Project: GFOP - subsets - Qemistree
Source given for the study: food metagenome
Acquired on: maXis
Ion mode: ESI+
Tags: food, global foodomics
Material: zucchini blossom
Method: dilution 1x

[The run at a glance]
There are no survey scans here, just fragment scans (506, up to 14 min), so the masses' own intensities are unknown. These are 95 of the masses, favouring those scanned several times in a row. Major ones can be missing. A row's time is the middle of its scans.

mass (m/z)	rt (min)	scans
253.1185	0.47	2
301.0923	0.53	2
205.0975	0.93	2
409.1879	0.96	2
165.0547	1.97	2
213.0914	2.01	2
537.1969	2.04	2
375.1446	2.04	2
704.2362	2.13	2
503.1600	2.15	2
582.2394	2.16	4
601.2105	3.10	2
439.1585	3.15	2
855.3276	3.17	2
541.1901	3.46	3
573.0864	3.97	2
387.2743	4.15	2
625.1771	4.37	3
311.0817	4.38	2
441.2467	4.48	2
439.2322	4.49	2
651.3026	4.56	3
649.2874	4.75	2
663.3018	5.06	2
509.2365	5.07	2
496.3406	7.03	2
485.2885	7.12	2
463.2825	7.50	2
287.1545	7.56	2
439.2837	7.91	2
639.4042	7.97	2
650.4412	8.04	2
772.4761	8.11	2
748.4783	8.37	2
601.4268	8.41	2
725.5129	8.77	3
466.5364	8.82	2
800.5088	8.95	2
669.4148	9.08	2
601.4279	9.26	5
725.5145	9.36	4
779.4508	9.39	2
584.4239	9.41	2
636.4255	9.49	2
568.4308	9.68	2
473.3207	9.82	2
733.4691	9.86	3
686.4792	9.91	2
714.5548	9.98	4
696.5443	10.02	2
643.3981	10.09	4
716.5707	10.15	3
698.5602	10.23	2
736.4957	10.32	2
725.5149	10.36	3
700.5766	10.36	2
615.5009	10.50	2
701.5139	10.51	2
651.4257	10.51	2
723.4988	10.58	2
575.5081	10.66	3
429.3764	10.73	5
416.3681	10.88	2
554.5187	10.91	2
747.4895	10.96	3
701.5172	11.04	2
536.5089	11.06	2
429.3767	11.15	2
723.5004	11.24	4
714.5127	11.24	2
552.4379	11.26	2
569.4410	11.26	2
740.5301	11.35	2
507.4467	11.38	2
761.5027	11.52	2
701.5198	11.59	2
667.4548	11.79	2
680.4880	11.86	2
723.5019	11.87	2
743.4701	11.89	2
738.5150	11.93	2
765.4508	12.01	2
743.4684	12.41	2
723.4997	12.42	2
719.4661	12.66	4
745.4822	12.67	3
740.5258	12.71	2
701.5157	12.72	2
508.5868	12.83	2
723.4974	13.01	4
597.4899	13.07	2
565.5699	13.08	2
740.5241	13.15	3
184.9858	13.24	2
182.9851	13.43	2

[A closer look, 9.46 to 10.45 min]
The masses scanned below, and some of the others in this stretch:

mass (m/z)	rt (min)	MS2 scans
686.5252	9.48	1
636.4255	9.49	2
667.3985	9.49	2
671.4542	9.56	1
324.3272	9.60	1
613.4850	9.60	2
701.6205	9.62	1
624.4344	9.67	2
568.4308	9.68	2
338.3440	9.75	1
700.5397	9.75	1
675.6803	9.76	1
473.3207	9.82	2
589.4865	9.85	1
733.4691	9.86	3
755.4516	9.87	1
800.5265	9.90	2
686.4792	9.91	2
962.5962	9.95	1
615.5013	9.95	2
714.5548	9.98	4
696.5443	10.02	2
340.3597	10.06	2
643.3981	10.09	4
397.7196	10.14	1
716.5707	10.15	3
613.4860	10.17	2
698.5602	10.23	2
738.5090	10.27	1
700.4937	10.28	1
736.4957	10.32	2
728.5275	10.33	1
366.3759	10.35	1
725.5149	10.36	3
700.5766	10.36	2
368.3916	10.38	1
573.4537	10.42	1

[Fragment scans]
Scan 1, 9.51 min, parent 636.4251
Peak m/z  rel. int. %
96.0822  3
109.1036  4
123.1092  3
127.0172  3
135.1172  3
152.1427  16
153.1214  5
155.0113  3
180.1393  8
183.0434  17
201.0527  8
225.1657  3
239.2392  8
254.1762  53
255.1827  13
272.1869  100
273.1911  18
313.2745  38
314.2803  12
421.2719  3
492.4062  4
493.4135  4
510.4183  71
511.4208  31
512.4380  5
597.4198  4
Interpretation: Likely formula C32H62NO9P ([M+H]+, ion C32H63NO9P+). (p = 0.97). Class: Glycerophospholipids.
Assigned peaks:
  152.1427: C10H18N+
  180.1393: C11H18NO+
  183.0434: C12H7O2+
  201.0527: C5H14O6P+
  254.1762: C14H24NO3+
  272.1869: C14H26NO4+
  313.2745: C19H37O3+
  492.4062: C30H54NO4+
  510.4183: C30H56NO5+

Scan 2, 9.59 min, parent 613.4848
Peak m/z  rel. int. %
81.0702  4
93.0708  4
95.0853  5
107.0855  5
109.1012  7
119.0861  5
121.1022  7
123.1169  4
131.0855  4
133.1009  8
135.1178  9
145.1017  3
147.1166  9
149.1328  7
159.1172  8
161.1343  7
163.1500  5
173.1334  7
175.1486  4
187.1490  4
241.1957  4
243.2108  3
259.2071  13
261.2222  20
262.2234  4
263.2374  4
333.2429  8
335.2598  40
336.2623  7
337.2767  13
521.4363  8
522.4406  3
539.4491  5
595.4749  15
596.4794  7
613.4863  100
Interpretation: Likely formula C39H64O5 ([M+H]+, ion C39H65O5+). (p = 0.95).
Assigned peaks:
  81.0702: C6H9+
  93.0708: C7H9+
  95.0853: C7H11+
  107.0855: C8H11+
  109.1012: C8H13+
  119.0861: C9H11+
  121.1022: C9H13+
  123.1169: C9H15+
  131.0855: C10H11+
  133.1009: C10H13+
  135.1178: C10H15+
  145.1017: C11H13+
  147.1166: C11H15+
  149.1328: C11H17+
  159.1172: C12H15+
  173.1334: C13H17+
  175.1486: C13H19+
  187.1490: C14H19+
  241.1957: C18H25+
  243.2108: C18H27+
  259.2071: C18H27O+
  261.2222: C18H29O+
  263.2374: C18H31O+
  333.2429: C21H33O3+
  335.2598: C21H35O3+
  521.4363: C36H57O2+
  539.4491: C36H59O3+
  595.4749: C39H63O4+
  613.4863: C39H65O5+ (precursor)

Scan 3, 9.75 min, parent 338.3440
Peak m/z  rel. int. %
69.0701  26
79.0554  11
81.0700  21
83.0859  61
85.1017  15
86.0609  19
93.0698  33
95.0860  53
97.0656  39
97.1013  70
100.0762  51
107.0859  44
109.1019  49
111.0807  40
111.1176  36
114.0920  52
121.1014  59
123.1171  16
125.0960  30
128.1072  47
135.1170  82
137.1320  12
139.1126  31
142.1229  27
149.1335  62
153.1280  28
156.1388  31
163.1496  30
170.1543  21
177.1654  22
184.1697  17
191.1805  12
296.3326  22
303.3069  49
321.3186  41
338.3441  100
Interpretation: Composition C22H44NO+; not identified further. (p = 1.00).
Assigned peaks:
  69.0701: C5H9+
  81.0700: C6H9+
  83.0859: C6H11+
  85.1017: C6H13+
  86.0609: C4H8NO+
  93.0698: C7H9+
  95.0860: C7H11+
  97.0656: C6H9O+
  97.1013: C7H13+
  100.0762: C5H10NO+
  107.0859: C8H11+
  109.1019: C8H13+
  111.0807: C7H11O+
  111.1176: C8H15+
  114.0920: C6H12NO+
  121.1014: C9H13+
  123.1171: C9H15+
  125.0960: C8H13O+
  128.1072: C7H14NO+
  135.1170: C10H15+
  137.1320: C10H17+
  139.1126: C9H15O+
  142.1229: C8H16NO+
  149.1335: C11H17+
  153.1280: C10H17O+
  156.1388: C9H18NO+
  170.1543: C10H20NO+
  184.1697: C11H22NO+
  296.3326: C20H42N+
  338.3441: C22H44NO+ (precursor)

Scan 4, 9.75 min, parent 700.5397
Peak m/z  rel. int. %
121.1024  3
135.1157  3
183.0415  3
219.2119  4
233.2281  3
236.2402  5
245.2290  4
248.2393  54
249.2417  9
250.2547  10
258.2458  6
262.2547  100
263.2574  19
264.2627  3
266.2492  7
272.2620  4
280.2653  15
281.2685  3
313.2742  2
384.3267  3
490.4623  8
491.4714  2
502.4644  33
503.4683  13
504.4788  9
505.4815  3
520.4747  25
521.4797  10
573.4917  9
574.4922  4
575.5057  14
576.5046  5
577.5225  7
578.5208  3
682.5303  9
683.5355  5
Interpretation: Lipid HexCer 33:2;O3 (C39H73NO9, [M+H]+); chains and positions are not fixed. (p = 0.95).
Assigned peaks:
  219.2119: C16H27+
  262.2547: C18H32N+
  266.2492: C17H32NO+
  280.2653: C18H34NO+
  490.4623: C32H60NO2+
  502.4644: C33H60NO2+
  504.4788: C33H62NO2+
  520.4747: C33H62NO3+
  573.4917: C37H65O4+
  575.5057: C37H67O4+
  577.5225: C37H69O4+

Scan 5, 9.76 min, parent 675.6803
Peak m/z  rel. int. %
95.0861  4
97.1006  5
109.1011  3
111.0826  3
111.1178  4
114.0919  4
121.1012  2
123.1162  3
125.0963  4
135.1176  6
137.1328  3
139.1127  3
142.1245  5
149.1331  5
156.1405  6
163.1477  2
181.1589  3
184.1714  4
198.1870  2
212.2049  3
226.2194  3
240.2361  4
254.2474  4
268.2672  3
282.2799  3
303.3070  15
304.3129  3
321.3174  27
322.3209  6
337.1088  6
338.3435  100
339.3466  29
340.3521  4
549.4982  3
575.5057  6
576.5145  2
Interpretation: Composition C44H87N2O2+; not identified further. (p = 0.99).
Assigned peaks:
  97.1006: C7H13+
  111.1178: C8H15+
  114.0919: C6H12NO+
  135.1176: C10H15+
  149.1331: C11H17+
  321.3174: C22H41O+
  338.3435: C22H44NO+

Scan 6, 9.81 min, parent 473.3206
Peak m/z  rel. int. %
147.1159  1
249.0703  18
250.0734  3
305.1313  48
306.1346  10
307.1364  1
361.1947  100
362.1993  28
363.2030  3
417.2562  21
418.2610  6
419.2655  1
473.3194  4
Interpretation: Likely formula C29H45O3P ([M+H]+, ion C29H46O3P+). (p = 0.94).
Candidates for C29H45O3P [M+H]+, with the chance of each:
  CC(C)(C)c1ccc(OP(C)(=O)Oc2ccc(C(C)(C)C)cc2C(C)(C)C)c(C(C)(C)C)c1 0.25
  bis(2,4-ditert-butylphenyl) methyl phosphite, COP(Oc1ccc(C(C)(C)C)cc1C(C)(C)C)Oc1ccc(C(C)(C)C)cc1C(C)(C)C 0.14
  Cc1cc(C(C)(C)C)c(OP(O)Oc2ccc(C(C)(C)C)cc2C(C)(C)C)c(C(C)(C)C)c1 0.11
  none of these 0.50
Assigned peaks:
  305.1313: C17H22O3P+
  361.1947: C21H30O3P+
  417.2562: C25H38O3P+
  473.3194: C29H46O3P+ (precursor)

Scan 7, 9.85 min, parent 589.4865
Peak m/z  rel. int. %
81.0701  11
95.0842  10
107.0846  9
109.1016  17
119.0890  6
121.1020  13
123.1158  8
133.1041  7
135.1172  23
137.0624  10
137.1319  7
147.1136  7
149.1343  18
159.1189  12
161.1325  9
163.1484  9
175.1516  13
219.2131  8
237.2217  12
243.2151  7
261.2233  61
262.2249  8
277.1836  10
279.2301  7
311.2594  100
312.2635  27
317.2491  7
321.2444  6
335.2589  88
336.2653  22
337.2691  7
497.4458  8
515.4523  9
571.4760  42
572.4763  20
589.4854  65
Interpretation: Likely formula C37H64O5 ([M+H]+, ion C37H65O5+). (p = 0.98). Class: Glycerolipids.
Assigned peaks:
  81.0701: C6H9+
  109.1016: C8H13+
  121.1020: C9H13+
  135.1172: C10H15+
  137.1319: C10H17+
  161.1325: C12H17+
  163.1484: C12H19+
  237.2217: C16H29O+
  311.2594: C19H35O3+
  317.2491: C21H33O2+
  321.2444: C20H33O3+
  335.2589: C21H35O3+
  336.2653: C21H36O3+•
  571.4760: C37H63O4+
  589.4854: C37H65O5+ (precursor)

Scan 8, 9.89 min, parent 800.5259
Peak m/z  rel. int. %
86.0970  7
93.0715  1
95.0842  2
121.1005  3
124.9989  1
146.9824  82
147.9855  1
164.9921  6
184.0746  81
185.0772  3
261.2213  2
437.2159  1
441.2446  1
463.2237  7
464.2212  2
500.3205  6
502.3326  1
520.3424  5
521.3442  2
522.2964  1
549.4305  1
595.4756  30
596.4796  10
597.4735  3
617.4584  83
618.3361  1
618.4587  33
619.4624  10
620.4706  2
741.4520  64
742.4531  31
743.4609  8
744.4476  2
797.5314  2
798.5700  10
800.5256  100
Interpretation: Composition C44H76NNaO8P+; not identified further. (p = 0.98).
Assigned peaks:
  86.0970: C5H12N+
  146.9824: C2H5NaO4P+
  164.9921: C2H7NaO5P+
  184.0746: C5H15NO4P+
  617.4584: C41H61O4+
  743.4609: C41H69NaO8P+
  800.5256: C44H76NNaO8P+ (precursor)

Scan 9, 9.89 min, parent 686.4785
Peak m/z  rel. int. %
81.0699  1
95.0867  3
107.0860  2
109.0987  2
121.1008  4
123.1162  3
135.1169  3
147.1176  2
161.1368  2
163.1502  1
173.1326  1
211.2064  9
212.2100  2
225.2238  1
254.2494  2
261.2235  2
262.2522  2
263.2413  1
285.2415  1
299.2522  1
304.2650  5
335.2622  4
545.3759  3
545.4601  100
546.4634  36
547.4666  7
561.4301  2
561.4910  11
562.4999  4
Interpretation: Fragments are those of a phosphatidylethanolamine. Mass fits PE 32:3, C37H68NO8P, as [M+H]+. Sum composition; the individual chains are not resolved.
Assigned peaks:
  121.1008: C9H13+
  211.2064: C14H27O+
  304.2650: C20H34NO+
  545.4601: C35H61O4+
  561.4910: C36H65O4+

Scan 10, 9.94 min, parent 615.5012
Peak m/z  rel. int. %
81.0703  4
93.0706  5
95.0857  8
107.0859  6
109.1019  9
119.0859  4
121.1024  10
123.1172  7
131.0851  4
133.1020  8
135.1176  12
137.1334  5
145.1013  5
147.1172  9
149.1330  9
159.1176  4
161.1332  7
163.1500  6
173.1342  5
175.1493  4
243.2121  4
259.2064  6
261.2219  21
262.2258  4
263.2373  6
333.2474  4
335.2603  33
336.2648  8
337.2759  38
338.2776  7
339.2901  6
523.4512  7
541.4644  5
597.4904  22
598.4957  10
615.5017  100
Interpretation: Ion formula probably C39H67O5+.
Assigned peaks:
  81.0703: C6H9+
  93.0706: C7H9+
  95.0857: C7H11+
  107.0859: C8H11+
  109.1019: C8H13+
  119.0859: C9H11+
  123.1172: C9H15+
  131.0851: C10H11+
  133.1020: C10H13+
  135.1176: C10H15+
  137.1334: C10H17+
  145.1013: C11H13+
  147.1172: C11H15+
  149.1330: C11H17+
  159.1176: C12H15+
  161.1332: C12H17+
  175.1493: C13H19+
  243.2121: C18H27+
  259.2064: C18H27O+
  261.2219: C18H29O+
  263.2373: C18H31O+
  335.2603: C21H35O3+
  337.2759: C21H37O3+
  339.2901: C21H39O3+
  523.4512: C36H59O2+
  541.4644: C36H61O3+
  597.4904: C39H65O4+
  615.5017: C39H67O5+ (precursor)

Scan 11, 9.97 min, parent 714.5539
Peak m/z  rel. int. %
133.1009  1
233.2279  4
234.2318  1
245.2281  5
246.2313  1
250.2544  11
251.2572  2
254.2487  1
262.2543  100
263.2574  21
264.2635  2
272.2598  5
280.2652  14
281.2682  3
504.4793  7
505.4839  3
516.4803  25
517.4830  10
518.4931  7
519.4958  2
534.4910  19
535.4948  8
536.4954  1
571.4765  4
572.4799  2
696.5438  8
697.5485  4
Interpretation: Tentatively the lipid HexCer 34:2;O3 (C40H75NO9, [M+H]+). (p = 0.53).
Assigned peaks:
  233.2279: C17H29+
  250.2544: C17H32N+
  262.2543: C18H32N+
  272.2598: C16H34NO2+
  280.2652: C18H34NO+
  504.4793: C33H62NO2+
  516.4803: C34H62NO2+
  518.4931: C34H64NO2+
  534.4910: C34H64NO3+
  696.5438: C40H74NO8+

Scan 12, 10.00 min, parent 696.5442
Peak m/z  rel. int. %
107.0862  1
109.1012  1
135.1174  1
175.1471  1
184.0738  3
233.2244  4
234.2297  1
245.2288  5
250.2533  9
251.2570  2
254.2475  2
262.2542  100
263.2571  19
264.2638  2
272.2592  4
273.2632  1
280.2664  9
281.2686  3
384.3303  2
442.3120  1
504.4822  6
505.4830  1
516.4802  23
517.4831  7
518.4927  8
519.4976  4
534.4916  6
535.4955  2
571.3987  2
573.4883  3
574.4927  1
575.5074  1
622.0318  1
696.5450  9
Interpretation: Elutes with scan 11, and together they fit one molecule, C40H75NO9, as [M+H]+ there and [M+H-H2O]+ here. So this ion is probably C40H74NO8+.
Assigned peaks:
  250.2533: C17H32N+
  262.2542: C18H32N+
  272.2592: C16H34NO2+
  516.4802: C34H62NO2+
  518.4927: C34H64NO2+
  534.4916: C34H64NO3+
  696.5450: C40H74NO8+ (precursor)

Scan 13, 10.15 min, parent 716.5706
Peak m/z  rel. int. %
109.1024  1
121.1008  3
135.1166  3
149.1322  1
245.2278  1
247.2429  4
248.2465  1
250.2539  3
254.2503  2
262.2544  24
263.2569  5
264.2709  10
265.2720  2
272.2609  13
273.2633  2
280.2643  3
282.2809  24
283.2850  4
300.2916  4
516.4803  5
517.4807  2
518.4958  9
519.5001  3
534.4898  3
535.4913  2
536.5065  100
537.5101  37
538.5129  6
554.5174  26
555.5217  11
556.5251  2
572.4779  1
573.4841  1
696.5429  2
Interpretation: Likely formula C40H77NO9 ([M+H]+, ion C40H78NO9+). (p = 0.98). Class: Sphingolipids.
Assigned peaks:
  262.2544: C18H32N+
  282.2809: C18H36NO+
  518.4958: C34H64NO2+
  536.5065: C34H66NO3+
  554.5174: C34H68NO4+

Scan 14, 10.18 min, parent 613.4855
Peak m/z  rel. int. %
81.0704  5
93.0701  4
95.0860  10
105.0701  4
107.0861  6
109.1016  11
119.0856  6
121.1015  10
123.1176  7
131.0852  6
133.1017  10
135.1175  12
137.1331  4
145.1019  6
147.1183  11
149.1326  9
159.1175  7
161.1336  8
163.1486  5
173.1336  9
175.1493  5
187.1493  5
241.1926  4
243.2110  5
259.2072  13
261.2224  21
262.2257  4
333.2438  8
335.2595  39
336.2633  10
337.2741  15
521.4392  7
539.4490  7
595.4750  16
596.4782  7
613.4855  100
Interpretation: Likely formula C39H64O5 ([M+H]+, ion C39H65O5+). (p = 0.95).
Assigned peaks:
  81.0704: C6H9+
  93.0701: C7H9+
  95.0860: C7H11+
  105.0701: C8H9+
  107.0861: C8H11+
  109.1016: C8H13+
  119.0856: C9H11+
  121.1015: C9H13+
  123.1176: C9H15+
  131.0852: C10H11+
  133.1017: C10H13+
  135.1175: C10H15+
  137.1331: C10H17+
  145.1019: C11H13+
  149.1326: C11H17+
  159.1175: C12H15+
  161.1336: C12H17+
  163.1486: C12H19+
  173.1336: C13H17+
  175.1493: C13H19+
  187.1493: C14H19+
  243.2110: C18H27+
  259.2072: C18H27O+
  261.2224: C18H29O+
  333.2438: C21H33O3+
  335.2595: C21H35O3+
  337.2741: C21H37O3+
  539.4490: C36H59O3+
  595.4750: C39H63O4+
  613.4855: C39H65O5+ (precursor)

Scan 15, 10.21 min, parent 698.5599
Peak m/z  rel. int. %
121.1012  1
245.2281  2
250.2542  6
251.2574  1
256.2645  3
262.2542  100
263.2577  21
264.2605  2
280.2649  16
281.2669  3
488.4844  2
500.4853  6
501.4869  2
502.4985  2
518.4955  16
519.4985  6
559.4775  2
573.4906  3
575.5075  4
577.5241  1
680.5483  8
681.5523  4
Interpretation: Likely formula C40H75NO8 ([M+H]+, ion C40H76NO8+). (p = 0.99).
Assigned peaks:
  250.2542: C17H32N+
  262.2542: C18H32N+
  280.2649: C18H34NO+
  500.4853: C34H62NO+
  518.4955: C34H64NO2+
  680.5483: C40H74NO7+

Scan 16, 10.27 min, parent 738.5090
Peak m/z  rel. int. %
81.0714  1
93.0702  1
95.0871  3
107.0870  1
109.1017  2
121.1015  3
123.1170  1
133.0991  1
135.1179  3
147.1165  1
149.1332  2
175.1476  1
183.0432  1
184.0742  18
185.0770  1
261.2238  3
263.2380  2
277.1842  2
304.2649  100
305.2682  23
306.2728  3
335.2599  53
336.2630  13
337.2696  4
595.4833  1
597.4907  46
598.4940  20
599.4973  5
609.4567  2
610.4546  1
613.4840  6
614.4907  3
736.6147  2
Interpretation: Composition C41H73NO8P+; not identified further. (p = 0.99). Class: Glycerophospholipids.
Assigned peaks:
  184.0742: C5H15NO4P+
  304.2649: C20H34NO+
  335.2599: C21H35O3+
  597.4907: C39H65O4+

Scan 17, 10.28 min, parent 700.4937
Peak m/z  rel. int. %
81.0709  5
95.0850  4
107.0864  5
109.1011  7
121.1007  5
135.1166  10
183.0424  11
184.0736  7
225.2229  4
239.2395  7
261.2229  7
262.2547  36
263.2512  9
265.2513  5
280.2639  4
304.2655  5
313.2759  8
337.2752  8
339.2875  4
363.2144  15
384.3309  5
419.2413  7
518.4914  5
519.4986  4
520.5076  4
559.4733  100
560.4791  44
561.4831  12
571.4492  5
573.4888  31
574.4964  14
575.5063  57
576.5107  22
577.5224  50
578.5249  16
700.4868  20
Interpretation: Composition C38H71NO8P+; not identified further. (p = 1.00).
Assigned peaks:
  81.0709: C6H9+
  95.0850: C7H11+
  107.0864: C8H11+
  109.1011: C8H13+
  121.1007: C9H13+
  135.1166: C10H15+
  183.0424: C5H12O5P+
  184.0736: C5H15NO4P+
  261.2229: C18H29O+
  262.2547: C18H32N+
  265.2513: C18H33O+
  304.2655: C20H34NO+
  337.2752: C21H37O3+
  518.4914: C34H64NO2+
  559.4733: C36H63O4+
  571.4492: C33H64O5P+
  573.4888: C37H65O4+
  575.5063: C37H67O4+
  577.5224: C37H69O4+
  700.4868: C38H71NO8P+ (precursor)

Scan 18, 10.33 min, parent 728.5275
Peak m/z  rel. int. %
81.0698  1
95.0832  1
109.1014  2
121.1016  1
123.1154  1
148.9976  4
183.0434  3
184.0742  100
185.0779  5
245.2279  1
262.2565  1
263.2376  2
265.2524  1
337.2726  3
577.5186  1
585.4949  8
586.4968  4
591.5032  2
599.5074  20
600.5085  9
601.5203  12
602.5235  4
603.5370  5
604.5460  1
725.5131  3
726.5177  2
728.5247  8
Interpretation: PC 32:3, C40H74NO8P, [M+H]+; phosphatidylcholine by its class-specific fragments. Only the total of carbons and double bonds is known.
Assigned peaks:
  184.0742: C5H15NO4P+
  599.5074: C39H67O4+
  601.5203: C39H69O4+
  603.5370: C39H71O4+

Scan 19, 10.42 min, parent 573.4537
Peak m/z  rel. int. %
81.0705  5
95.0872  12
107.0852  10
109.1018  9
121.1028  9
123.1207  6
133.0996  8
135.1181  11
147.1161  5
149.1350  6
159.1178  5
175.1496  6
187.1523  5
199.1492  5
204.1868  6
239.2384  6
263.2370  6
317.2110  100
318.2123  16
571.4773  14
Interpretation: Composition C36H61O5+; not identified further. (p = 0.93).
Assigned peaks:
  81.0705: C6H9+
  107.0852: C8H11+
  109.1018: C8H13+
  147.1161: C11H15+
  159.1178: C12H15+
  199.1492: C15H19+
  239.2384: C16H31O+
  263.2370: C18H31O+
  317.2110: C20H29O3+

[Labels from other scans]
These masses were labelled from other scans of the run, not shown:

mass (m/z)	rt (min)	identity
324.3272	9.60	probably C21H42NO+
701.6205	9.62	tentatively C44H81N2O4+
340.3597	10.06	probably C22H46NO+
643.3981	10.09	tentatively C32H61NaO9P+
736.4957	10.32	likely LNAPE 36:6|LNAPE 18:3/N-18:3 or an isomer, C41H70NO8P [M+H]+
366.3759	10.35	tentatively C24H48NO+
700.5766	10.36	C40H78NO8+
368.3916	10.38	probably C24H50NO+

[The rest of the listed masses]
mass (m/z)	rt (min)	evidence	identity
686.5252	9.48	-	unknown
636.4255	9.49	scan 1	probably C32H62NO9P [M+H]+
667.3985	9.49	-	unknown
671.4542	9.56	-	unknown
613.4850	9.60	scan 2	probably C39H64O5 [M+H]+
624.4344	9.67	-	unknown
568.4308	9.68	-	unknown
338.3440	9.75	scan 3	C22H44NO+
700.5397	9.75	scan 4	HexCer 33:2;O3, C39H73NO9 [M+H]+
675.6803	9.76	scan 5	C44H87N2O2+
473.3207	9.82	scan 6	probably C29H45O3P [M+H]+
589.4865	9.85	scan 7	probably C37H64O5 [M+H]+
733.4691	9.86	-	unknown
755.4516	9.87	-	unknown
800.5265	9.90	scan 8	C44H76NNaO8P+
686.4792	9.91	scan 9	PE 32:3, C37H68NO8P [M+H]+
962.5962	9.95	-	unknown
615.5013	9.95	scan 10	tentatively C39H67O5+
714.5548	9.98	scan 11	tentatively HexCer 34:2;O3, C40H75NO9 [M+H]+
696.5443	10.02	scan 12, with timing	probably [M+H-H2O]+ of the molecule that gives 714.5548 (tentatively HexCer 34:2;O3)
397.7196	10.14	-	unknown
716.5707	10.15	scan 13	probably C40H77NO9 [M+H]+
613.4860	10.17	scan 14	probably C39H64O5 [M+H]+
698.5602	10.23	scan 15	probably C40H75NO8 [M+H]+
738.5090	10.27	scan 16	C41H73NO8P+
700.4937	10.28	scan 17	C38H71NO8P+
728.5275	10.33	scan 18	PC 32:3, C40H74NO8P [M+H]+
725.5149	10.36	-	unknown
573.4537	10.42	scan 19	C36H61O5+

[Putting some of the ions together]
- At 9.98 min, 2 masses probably come from one molecule, tentatively HexCer 34:2;O3 (C40H75NO9): 714.5548 [M+H]+ and 696.5443 [M+H-H2O]+.